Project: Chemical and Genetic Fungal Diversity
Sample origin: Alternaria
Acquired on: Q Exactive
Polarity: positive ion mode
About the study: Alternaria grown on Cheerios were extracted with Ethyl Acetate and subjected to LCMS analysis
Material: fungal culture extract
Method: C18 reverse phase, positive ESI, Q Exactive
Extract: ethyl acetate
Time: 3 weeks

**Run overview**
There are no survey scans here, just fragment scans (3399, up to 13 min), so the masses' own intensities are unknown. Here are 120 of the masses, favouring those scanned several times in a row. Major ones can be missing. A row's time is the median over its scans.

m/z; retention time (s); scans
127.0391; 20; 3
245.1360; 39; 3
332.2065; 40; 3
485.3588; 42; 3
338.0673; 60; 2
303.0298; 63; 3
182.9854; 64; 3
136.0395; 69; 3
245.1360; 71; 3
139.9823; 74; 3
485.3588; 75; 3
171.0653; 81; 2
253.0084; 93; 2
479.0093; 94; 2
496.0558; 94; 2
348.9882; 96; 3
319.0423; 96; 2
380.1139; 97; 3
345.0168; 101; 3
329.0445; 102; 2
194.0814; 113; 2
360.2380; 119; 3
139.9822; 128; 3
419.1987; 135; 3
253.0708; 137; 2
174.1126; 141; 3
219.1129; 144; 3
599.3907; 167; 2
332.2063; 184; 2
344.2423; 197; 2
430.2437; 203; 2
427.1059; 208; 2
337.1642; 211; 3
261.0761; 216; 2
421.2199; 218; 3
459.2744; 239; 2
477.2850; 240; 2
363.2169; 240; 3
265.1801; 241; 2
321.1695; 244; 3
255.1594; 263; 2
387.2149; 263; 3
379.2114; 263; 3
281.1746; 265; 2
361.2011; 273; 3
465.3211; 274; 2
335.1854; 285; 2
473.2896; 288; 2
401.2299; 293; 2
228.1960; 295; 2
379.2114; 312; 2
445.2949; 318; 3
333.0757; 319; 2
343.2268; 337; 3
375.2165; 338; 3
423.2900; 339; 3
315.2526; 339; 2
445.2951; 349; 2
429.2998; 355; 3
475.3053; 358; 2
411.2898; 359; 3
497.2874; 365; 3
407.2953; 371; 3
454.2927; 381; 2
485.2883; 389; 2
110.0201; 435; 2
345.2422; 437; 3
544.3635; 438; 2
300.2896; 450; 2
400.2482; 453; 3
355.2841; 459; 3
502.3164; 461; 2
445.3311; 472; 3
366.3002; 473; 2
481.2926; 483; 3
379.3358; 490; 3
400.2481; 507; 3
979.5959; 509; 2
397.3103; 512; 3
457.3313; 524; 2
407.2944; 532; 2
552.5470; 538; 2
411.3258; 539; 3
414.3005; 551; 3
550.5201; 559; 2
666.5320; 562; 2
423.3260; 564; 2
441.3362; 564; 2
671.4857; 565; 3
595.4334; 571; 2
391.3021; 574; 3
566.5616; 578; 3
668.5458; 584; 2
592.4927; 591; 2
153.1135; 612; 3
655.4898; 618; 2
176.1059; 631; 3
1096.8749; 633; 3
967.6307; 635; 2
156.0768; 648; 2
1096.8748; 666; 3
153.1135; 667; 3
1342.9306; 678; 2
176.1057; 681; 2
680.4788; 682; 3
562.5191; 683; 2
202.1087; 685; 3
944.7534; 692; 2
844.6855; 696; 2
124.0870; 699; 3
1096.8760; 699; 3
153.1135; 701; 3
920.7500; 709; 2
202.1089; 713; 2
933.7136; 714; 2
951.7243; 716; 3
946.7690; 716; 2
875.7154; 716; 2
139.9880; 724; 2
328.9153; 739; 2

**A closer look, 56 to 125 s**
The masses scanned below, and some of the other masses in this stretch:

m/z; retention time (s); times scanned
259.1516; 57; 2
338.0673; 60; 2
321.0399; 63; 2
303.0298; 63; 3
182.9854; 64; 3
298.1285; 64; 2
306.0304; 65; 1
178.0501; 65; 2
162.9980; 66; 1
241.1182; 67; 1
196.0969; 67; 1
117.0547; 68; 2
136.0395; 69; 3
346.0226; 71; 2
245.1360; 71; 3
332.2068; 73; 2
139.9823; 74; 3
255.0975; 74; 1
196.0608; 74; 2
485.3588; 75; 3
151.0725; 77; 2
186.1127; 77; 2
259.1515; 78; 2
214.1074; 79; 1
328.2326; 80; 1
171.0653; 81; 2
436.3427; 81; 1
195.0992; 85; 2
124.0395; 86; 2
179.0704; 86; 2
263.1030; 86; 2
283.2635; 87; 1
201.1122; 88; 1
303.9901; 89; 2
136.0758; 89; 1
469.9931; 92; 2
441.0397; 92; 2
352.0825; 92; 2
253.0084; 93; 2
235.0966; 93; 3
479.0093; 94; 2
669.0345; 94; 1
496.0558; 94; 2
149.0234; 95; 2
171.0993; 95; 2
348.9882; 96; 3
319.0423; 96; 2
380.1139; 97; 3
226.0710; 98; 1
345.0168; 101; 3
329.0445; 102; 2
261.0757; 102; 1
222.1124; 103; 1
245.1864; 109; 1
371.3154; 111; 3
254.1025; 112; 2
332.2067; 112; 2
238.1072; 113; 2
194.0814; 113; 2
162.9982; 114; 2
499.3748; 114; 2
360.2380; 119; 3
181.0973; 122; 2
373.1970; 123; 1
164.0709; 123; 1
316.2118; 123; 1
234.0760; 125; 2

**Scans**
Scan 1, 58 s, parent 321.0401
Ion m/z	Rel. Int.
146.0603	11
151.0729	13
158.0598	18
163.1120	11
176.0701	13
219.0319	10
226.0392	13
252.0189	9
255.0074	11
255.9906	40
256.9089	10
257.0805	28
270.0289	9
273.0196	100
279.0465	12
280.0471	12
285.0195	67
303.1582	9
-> [M+H]+ of C12H14Cl2N2O4; a weak lead is NC(=O)c1ccc(C(O)C(CO)NC(=O)C(Cl)Cl)cc1 or something close to it. Confidence 0.51.
Possible structures for C12H14Cl2N2O4 [M+H]+ (probability): NC(=O)c1ccc(C(O)C(CO)NC(=O)C(Cl)Cl)cc1 0.41; other 0.59
Annotated peaks: 146.0603 = C9H8NO+; 158.0598 = C10H8NO+; 163.1120 = C11H15O+; 176.0701 = C10H10NO2+; 219.0319 = C11H8ClN2O+; 252.0189 = C9H12Cl2NO3+; 273.0196 = C11H11Cl2N2O2+; 285.0195 = C12H11Cl2N2O2+

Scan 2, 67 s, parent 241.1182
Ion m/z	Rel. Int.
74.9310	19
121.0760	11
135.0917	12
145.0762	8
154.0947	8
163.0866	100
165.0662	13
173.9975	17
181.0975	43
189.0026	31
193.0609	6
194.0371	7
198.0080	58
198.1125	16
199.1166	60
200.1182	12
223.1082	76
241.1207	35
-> Likely formula C11H16N2O4 ([M+H]+, ion C11H17N2O4+). Confidence 0.96.
Annotated peaks: 121.0760 = C7H9N2+; 135.0917 = C8H11N2+; 145.0762 = C9H9N2+; 163.0866 = C9H11N2O+; 165.0662 = C8H9N2O2+; 181.0975 = C9H13N2O2+; 193.0609 = C9H9N2O3+; 198.1125 = C10H16NO3+; 223.1082 = C11H15N2O3+; 241.1207 = precursor

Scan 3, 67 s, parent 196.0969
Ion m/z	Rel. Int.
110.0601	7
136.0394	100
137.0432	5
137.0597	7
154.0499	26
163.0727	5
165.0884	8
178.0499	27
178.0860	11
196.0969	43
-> Ion formula C10H14NO3+; adduct and structure open. Confidence 0.99.
Annotated peaks: 110.0601 = C6H8NO+; 136.0394 = C7H6NO2+; 137.0597 = C8H9O2+; 154.0499 = C7H8NO3+; 178.0860 = C10H12NO2+; 196.0969 = precursor

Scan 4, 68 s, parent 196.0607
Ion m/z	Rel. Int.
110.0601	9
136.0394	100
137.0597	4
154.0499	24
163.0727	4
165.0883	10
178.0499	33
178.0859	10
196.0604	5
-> Likely formula C9H9NO4 ([M+H]+, ion C9H10NO4+). Confidence 0.98.
Annotated peaks: 110.0601 = C6H8NO+; 136.0394 = C7H6NO2+; 137.0597 = C8H9O2+; 154.0499 = C7H8NO3+; 178.0499 = C9H8NO3+; 196.0604 = precursor

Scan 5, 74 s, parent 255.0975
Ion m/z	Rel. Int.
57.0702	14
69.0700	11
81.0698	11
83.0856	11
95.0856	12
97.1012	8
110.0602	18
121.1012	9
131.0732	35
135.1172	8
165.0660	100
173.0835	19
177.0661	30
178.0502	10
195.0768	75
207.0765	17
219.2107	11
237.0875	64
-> Ion formula C11H15N2O5+; adduct and structure open. Confidence 1.00. Likely class: Benzene and substituted derivatives.
Annotated peaks: 57.0702 = C4H9+; 69.0700 = C5H9+; 81.0698 = C6H9+; 83.0856 = C6H11+; 95.0856 = C7H11+; 97.1012 = C7H13+; 110.0602 = C6H8NO+; 131.0732 = C9H9N+•; 135.1172 = C10H15+; 165.0660 = C8H9N2O2+; 177.0661 = C9H9N2O2+; 178.0502 = C9H8NO3+; 195.0768 = C9H11N2O3+; 207.0765 = C10H11N2O3+; 237.0875 = C11H13N2O4+

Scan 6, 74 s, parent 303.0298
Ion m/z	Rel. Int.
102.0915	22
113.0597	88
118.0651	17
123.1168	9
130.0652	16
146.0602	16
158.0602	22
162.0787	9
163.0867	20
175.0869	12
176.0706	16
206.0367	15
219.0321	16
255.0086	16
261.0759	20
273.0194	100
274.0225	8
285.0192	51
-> This mass peaks at the same time as that of scan 1, and the two masses fit one molecule, C12H14Cl2N2O4, as [M+H]+ there and [M+H-H2O]+ here. So this ion is probably C12H13Cl2N2O3+.
Annotated peaks: 113.0597 = C6H9O2+; 118.0651 = C8H8N+; 130.0652 = C9H8N+; 146.0602 = C9H8NO+; 158.0602 = C10H8NO+; 163.0867 = C9H11N2O+; 175.0869 = C10H11N2O+; 176.0706 = C10H10NO2+; 206.0367 = C11H9ClNO+; 219.0321 = C11H8ClN2O+; 255.0086 = C11H9Cl2N2O+; 273.0194 = C11H11Cl2N2O2+; 285.0192 = C12H11Cl2N2O2+

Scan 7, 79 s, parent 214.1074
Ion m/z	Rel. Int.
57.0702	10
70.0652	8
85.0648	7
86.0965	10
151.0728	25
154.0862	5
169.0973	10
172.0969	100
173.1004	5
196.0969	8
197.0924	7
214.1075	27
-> Ion formula C10H16NO4+; adduct and structure open. Confidence 1.00.
Annotated peaks: 57.0702 = C4H9+; 70.0652 = C4H8N+; 85.0648 = C5H9O+; 86.0965 = C5H12N+; 154.0862 = C8H12NO2+; 172.0969 = C8H14NO3+; 196.0969 = C10H14NO3+; 214.1075 = precursor

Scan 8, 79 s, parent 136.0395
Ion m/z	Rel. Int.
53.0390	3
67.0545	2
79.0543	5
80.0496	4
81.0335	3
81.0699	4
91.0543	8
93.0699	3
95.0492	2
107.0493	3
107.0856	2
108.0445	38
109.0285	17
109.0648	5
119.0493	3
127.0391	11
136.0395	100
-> Ion formula C7H6NO2+; adduct and structure open. Confidence 0.98.
Annotated peaks: 53.0390 = C4H5+; 80.0496 = C5H6N+; 81.0335 = C5H5O+; 108.0445 = C6H6NO+; 109.0285 = C6H5O2+; 136.0395 = precursor

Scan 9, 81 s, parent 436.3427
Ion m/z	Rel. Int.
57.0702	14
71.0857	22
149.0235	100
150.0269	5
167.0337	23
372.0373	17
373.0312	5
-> Likely formula C26H42O4 ([M+NH4]+, ion C26H46NO4+). Confidence 0.96. Likely class: Benzene and substituted derivatives.
Annotated peaks: 57.0702 = C4H9+; 71.0857 = C5H11+; 149.0235 = C8H5O3+; 167.0337 = C8H7O4+

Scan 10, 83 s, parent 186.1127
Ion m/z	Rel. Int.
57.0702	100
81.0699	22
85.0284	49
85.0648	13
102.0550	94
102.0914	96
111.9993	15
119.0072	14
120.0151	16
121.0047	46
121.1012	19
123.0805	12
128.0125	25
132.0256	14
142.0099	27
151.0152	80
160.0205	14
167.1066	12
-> Ion formula C9H16NO3+; adduct and structure open. Confidence 0.96.
Annotated peaks: 57.0702 = C4H9+; 81.0699 = C6H9+; 85.0284 = C4H5O2+; 85.0648 = C5H9O+; 102.0550 = C4H8NO2+; 102.0914 = C5H12NO+; 123.0805 = C8H11O+

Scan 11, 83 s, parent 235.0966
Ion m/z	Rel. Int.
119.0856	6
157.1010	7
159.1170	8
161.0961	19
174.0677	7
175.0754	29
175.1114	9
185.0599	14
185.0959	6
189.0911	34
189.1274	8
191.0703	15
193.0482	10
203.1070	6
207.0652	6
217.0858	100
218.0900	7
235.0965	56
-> Likely formula C13H14O4 ([M+H]+, ion C13H15O4+). Confidence 0.83.
Annotated peaks: 119.0856 = C9H11+; 157.1010 = C12H13+; 161.0961 = C11H13O+; 175.0754 = C11H11O2+; 185.0599 = C12H9O2+; 189.0911 = C12H13O2+; 191.0703 = C11H11O3+; 207.0652 = C11H11O4+; 217.0858 = C13H13O3+; 235.0965 = precursor

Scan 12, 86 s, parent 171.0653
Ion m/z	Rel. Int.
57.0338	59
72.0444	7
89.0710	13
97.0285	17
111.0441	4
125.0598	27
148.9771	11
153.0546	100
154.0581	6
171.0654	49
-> Likely formula C8H10O4 ([M+H]+, ion C8H11O4+). Confidence 0.80.
Annotated peaks: 57.0338 = C3H5O+; 97.0285 = C5H5O2+; 111.0441 = C6H7O2+; 125.0598 = C7H9O2+; 153.0546 = C8H9O3+; 171.0654 = precursor

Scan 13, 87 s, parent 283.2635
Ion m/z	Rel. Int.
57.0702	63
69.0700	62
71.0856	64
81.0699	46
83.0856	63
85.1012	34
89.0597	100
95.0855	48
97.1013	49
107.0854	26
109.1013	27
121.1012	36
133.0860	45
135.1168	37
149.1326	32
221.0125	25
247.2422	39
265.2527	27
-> Ion formula C18H35O2+; adduct and structure open. Confidence 1.00. Likely class: Fatty Acyls.
Annotated peaks: 57.0702 = C4H9+; 69.0700 = C5H9+; 71.0856 = C5H11+; 81.0699 = C6H9+; 83.0856 = C6H11+; 85.1012 = C6H13+; 95.0855 = C7H11+; 97.1013 = C7H13+; 107.0854 = C8H11+; 109.1013 = C8H13+; 135.1168 = C10H15+; 149.1326 = C11H17+; 247.2422 = C18H31+; 265.2527 = C18H33O+

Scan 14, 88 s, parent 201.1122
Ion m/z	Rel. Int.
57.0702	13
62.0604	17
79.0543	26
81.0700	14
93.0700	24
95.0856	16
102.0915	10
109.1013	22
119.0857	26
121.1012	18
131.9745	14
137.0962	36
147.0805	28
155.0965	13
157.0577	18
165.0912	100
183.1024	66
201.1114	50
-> Ion formula C10H17O4+; adduct and structure open. Confidence 1.00.
Annotated peaks: 57.0702 = C4H9+; 79.0543 = C6H7+; 81.0700 = C6H9+; 93.0700 = C7H9+; 95.0856 = C7H11+; 109.1013 = C8H13+; 119.0857 = C9H11+; 137.0962 = C9H13O+; 147.0805 = C10H11O+; 165.0912 = C10H13O2+; 183.1024 = C10H15O3+; 201.1114 = precursor

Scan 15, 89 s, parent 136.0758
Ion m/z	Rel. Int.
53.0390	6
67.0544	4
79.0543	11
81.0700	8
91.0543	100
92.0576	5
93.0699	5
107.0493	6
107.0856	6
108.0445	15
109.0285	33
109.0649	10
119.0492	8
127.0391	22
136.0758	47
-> Ion formula C8H10NO+; adduct and structure open. Confidence 1.00.
Annotated peaks: 53.0390 = C4H5+; 67.0544 = C5H7+; 79.0543 = C6H7+; 81.0700 = C6H9+; 91.0543 = C7H7+; 93.0699 = C7H9+; 107.0493 = C7H7O+; 108.0445 = C6H6NO+; 109.0649 = C7H9O+; 119.0492 = C8H7O+; 136.0758 = precursor

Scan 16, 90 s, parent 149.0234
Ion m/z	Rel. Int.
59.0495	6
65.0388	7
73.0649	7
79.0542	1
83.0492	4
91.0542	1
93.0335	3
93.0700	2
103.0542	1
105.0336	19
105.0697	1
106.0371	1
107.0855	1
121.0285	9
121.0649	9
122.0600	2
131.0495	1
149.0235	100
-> Ion formula C8H5O3+; adduct and structure open. Confidence 0.98.
Annotated peaks: 65.0388 = C5H5+; 93.0335 = C6H5O+; 105.0336 = C7H5O+; 121.0285 = C7H5O2+; 149.0235 = precursor

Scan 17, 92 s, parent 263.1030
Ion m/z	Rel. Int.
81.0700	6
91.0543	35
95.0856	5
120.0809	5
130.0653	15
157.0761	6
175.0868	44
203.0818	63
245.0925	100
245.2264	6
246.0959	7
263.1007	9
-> Likely formula C13H14N2O4 ([M+H]+, ion C13H15N2O4+). Confidence 0.98. Likely class: Carboxylic acids and derivatives.
Possible structures for C13H14N2O4 [M+H]+ (probability): O=C(O)CC1NC(=O)C(Cc2ccccc2)NC1=O 0.46; other 0.54
Annotated peaks: 81.0700 = C6H9+; 91.0543 = C7H7+; 95.0856 = C7H11+; 120.0809 = C8H10N+; 130.0653 = C9H8N+; 157.0761 = C10H9N2+; 175.0868 = C10H11N2O+; 203.0818 = C11H11N2O2+; 245.0925 = C13H13N2O3+; 263.1007 = precursor

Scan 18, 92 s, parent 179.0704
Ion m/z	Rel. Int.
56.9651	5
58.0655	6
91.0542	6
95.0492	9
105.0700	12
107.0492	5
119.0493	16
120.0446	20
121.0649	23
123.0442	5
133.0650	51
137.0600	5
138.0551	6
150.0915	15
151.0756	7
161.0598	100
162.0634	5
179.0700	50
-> Ion formula C10H11O3+; adduct and structure open. Confidence 1.00.
Annotated peaks: 91.0542 = C7H7+; 95.0492 = C6H7O+; 105.0700 = C8H9+; 107.0492 = C7H7O+; 119.0493 = C8H7O+; 121.0649 = C8H9O+; 123.0442 = C7H7O2+; 133.0650 = C9H9O+; 137.0600 = C8H9O2+; 151.0756 = C9H11O2+; 161.0598 = C10H9O2+; 179.0700 = precursor

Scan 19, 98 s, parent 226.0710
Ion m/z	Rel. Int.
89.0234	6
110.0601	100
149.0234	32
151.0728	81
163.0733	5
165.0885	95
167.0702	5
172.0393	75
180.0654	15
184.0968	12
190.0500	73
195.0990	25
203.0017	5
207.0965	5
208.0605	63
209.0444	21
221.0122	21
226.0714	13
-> Likely formula C10H11NO5 ([M+H]+, ion C10H12NO5+). Confidence 0.98.
Possible structures for C10H11NO5 [M+H]+ (probability): O=C(O)CC(O)C(=O)Nc1ccccc1O (in silico) 0.07; O=C(CC(O)C(=O)O)Nc1ccccc1O (in silico) 0.03; other 0.90
Annotated peaks: 89.0234 = C3H5O3+; 110.0601 = C6H8NO+; 149.0234 = C8H5O3+; 167.0702 = C9H11O3+; 172.0393 = C10H6NO2+; 180.0654 = C9H10NO3+; 190.0500 = C10H8NO3+; 208.0605 = C10H10NO4+; 209.0444 = C10H9O5+; 226.0714 = precursor

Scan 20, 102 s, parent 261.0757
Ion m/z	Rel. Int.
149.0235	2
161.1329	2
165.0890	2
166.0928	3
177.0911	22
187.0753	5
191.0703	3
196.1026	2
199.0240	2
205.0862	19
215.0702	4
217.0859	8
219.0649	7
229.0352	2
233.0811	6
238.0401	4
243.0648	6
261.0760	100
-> Ion formula C14H13O5+; adduct and structure open. Possibly formed in the source. Confidence 1.00.
Annotated peaks: 149.0235 = C8H5O3+; 177.0911 = C11H13O2+; 187.0753 = C12H11O2+; 191.0703 = C11H11O3+; 205.0862 = C12H13O3+; 215.0702 = C13H11O3+; 217.0859 = C13H13O3+; 219.0649 = C12H11O4+; 233.0811 = C13H13O4+; 243.0648 = C14H11O4+; 261.0760 = precursor

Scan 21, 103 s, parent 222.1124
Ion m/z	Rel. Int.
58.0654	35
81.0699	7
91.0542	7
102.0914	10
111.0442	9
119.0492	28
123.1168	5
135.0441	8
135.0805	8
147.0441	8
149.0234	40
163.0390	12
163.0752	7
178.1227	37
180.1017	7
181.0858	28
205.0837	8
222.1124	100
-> Ion formula C12H16NO3+; adduct and structure open. Confidence 1.00.
Annotated peaks: 81.0699 = C6H9+; 91.0542 = C7H7+; 111.0442 = C6H7O2+; 119.0492 = C8H7O+; 123.1168 = C9H15+; 135.0441 = C8H7O2+; 135.0805 = C9H11O+; 147.0441 = C9H7O2+; 149.0234 = C8H5O3+; 163.0390 = C9H7O3+; 163.0752 = C10H11O2+; 178.1227 = C11H16NO+; 180.1017 = C10H14NO2+; 181.0858 = C10H13O3+; 222.1124 = precursor

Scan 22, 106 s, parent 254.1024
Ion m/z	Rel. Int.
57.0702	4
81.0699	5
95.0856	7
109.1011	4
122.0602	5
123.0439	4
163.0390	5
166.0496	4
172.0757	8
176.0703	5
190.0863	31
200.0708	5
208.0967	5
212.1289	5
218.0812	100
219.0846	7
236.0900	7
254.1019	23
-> Ion formula C12H16NO5+; adduct and structure open. Confidence 1.00.
Annotated peaks: 57.0702 = C4H9+; 81.0699 = C6H9+; 95.0856 = C7H11+; 109.1011 = C8H13+; 122.0602 = C7H8NO+; 123.0439 = C7H7O2+; 163.0390 = C9H7O3+; 166.0496 = C8H8NO3+; 172.0757 = C11H10NO+; 176.0703 = C10H10NO2+; 190.0863 = C11H12NO2+; 200.0708 = C12H10NO2+; 208.0967 = C11H14NO3+; 218.0812 = C12H12NO3+; 254.1019 = precursor

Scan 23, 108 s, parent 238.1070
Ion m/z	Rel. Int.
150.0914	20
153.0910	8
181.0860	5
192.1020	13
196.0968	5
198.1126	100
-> Likely formula C12H15NO4 ([M+H]+, ion C12H16NO4+). Confidence 0.98. Likely class: Carboxylic acids and derivatives.
Annotated peaks: 150.0914 = C9H12NO+; 153.0910 = C9H13O2+; 181.0860 = C10H13O3+; 192.1020 = C11H14NO2+; 196.0968 = C10H14NO3+

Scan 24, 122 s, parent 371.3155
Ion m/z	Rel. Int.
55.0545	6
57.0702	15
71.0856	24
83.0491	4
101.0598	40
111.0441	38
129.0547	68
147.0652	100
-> Level 2: Di(2-ethylhexyl) adipate | C22H42O4 | [M+H]+ | CCCCC(CC)COC(=O)CCCCC(=O)OCC(CC)CCCC. (Fatty Acyls).
Annotated peaks: 55.0545 = C4H7+; 57.0702 = C4H9+; 71.0856 = C5H11+; 101.0598 = C5H9O2+; 111.0441 = C6H7O2+; 129.0547 = C6H9O3+; 147.0652 = C6H11O4+

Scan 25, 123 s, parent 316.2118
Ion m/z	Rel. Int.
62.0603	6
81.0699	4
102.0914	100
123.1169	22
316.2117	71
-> Likely formula C16H29NO5 ([M+H]+, ion C16H30NO5+). Confidence 0.92. Likely class: Fatty Acyls.
Possible structures for C16H29NO5 [M+H]+ (probability): COC(=O)CCC(=O)OCCN1C(C)(C)CC(O)CC1(C)C 0.11; CC1(C)CC(OC(=O)CCCC(=O)O)CC(C)(C)N1CCO (in silico) 0.03; COC(=O)CCC(=O)OC1CC(C)(C)N(CCO)C(C)(C)C1 (in silico) 0.03; other 0.83
Annotated peaks: 62.0603 = C2H8NO+; 81.0699 = C6H9+; 102.0914 = C5H12NO+; 123.1169 = C9H15+; 316.2117 = precursor

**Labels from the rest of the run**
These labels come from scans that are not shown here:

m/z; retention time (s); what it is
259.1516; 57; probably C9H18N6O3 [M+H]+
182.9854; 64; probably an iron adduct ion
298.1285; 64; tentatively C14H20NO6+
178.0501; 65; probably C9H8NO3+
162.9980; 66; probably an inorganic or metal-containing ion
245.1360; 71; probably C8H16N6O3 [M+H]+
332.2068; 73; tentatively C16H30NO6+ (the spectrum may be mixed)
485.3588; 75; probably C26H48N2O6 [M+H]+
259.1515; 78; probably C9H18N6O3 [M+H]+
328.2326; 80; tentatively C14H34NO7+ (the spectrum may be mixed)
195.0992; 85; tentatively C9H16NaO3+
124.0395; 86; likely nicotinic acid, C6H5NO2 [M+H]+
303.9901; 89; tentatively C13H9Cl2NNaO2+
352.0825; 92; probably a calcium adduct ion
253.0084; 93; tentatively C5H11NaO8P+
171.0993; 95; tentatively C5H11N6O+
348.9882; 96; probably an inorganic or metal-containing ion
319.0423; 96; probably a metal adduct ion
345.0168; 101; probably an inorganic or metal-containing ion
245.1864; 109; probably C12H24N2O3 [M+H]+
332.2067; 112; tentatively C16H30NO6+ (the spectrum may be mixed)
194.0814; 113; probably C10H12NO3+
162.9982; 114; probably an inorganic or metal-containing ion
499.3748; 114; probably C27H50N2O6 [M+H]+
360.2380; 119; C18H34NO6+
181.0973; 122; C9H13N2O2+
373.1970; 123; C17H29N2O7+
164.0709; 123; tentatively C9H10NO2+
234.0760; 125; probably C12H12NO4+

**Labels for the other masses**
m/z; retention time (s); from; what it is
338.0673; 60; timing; probably [M+NH4]+ of the molecule that gives 321.0399 (tentatively NC(=O)c1ccc(C(O)C(CO)NC(=O)C(Cl)Cl)cc1 or an isomer)
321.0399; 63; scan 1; tentatively NC(=O)c1ccc(C(O)C(CO)NC(=O)C(Cl)Cl)cc1 or an isomer, C12H14Cl2N2O4 [M+H]+
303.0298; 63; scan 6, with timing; probably [M+H-H2O]+ of the molecule that gives 321.0399 (tentatively NC(=O)c1ccc(C(O)C(CO)NC(=O)C(Cl)Cl)cc1 or an isomer)
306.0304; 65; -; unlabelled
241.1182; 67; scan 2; probably C11H16N2O4 [M+H]+
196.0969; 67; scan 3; C10H14NO3+
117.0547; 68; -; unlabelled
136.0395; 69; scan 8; C7H6NO2+
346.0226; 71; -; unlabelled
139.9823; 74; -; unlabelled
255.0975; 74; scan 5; C11H15N2O5+
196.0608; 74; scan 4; probably C9H9NO4 [M+H]+
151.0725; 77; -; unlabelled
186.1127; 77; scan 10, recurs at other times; C9H16NO3+ (perhaps background, or a peak's tail)
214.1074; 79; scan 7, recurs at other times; C10H16NO4+ (perhaps background, or a peak's tail)
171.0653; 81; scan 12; probably C8H10O4 [M+H]+
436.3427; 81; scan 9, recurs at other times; probably C26H42O4 [M+NH4]+ (perhaps background, or a peak's tail)
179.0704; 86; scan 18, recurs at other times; C10H11O3+ (perhaps background, or a peak's tail)
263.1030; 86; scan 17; probably C13H14N2O4 [M+H]+
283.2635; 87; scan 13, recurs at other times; C18H35O2+ (perhaps background, or a peak's tail)
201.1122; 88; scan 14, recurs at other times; C10H17O4+ (perhaps background, or a peak's tail)
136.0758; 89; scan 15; C8H10NO+
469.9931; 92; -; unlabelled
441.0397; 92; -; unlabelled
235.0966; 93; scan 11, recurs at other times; probably C13H14O4 [M+H]+ (perhaps background, or a peak's tail)
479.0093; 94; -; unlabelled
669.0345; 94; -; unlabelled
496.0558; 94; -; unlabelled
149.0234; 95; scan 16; C8H5O3+
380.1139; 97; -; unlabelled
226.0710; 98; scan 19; probably C10H11NO5 [M+H]+
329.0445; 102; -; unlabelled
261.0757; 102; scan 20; C14H13O5+
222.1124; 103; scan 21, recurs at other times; C12H16NO3+ (perhaps background, or a peak's tail)
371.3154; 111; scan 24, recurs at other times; putatively Di(2-ethylhexyl) adipate, C22H42O4 [M+H]+, usually a lab contaminant (perhaps background, or a peak's tail)
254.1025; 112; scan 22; C12H16NO5+
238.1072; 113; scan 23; probably C12H15NO4 [M+H]+
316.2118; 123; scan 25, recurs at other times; probably C16H29NO5 [M+H]+ (perhaps background, or a peak's tail)

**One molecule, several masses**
- At 63 s, 3 masses probably come from one molecule, tentatively NC(=O)c1ccc(C(O)C(CO)NC(=O)C(Cl)Cl)cc1 or an isomer (C12H14Cl2N2O4): 321.0399 [M+H]+, 338.0673 [M+NH4]+ and 303.0298 [M+H-H2O]+.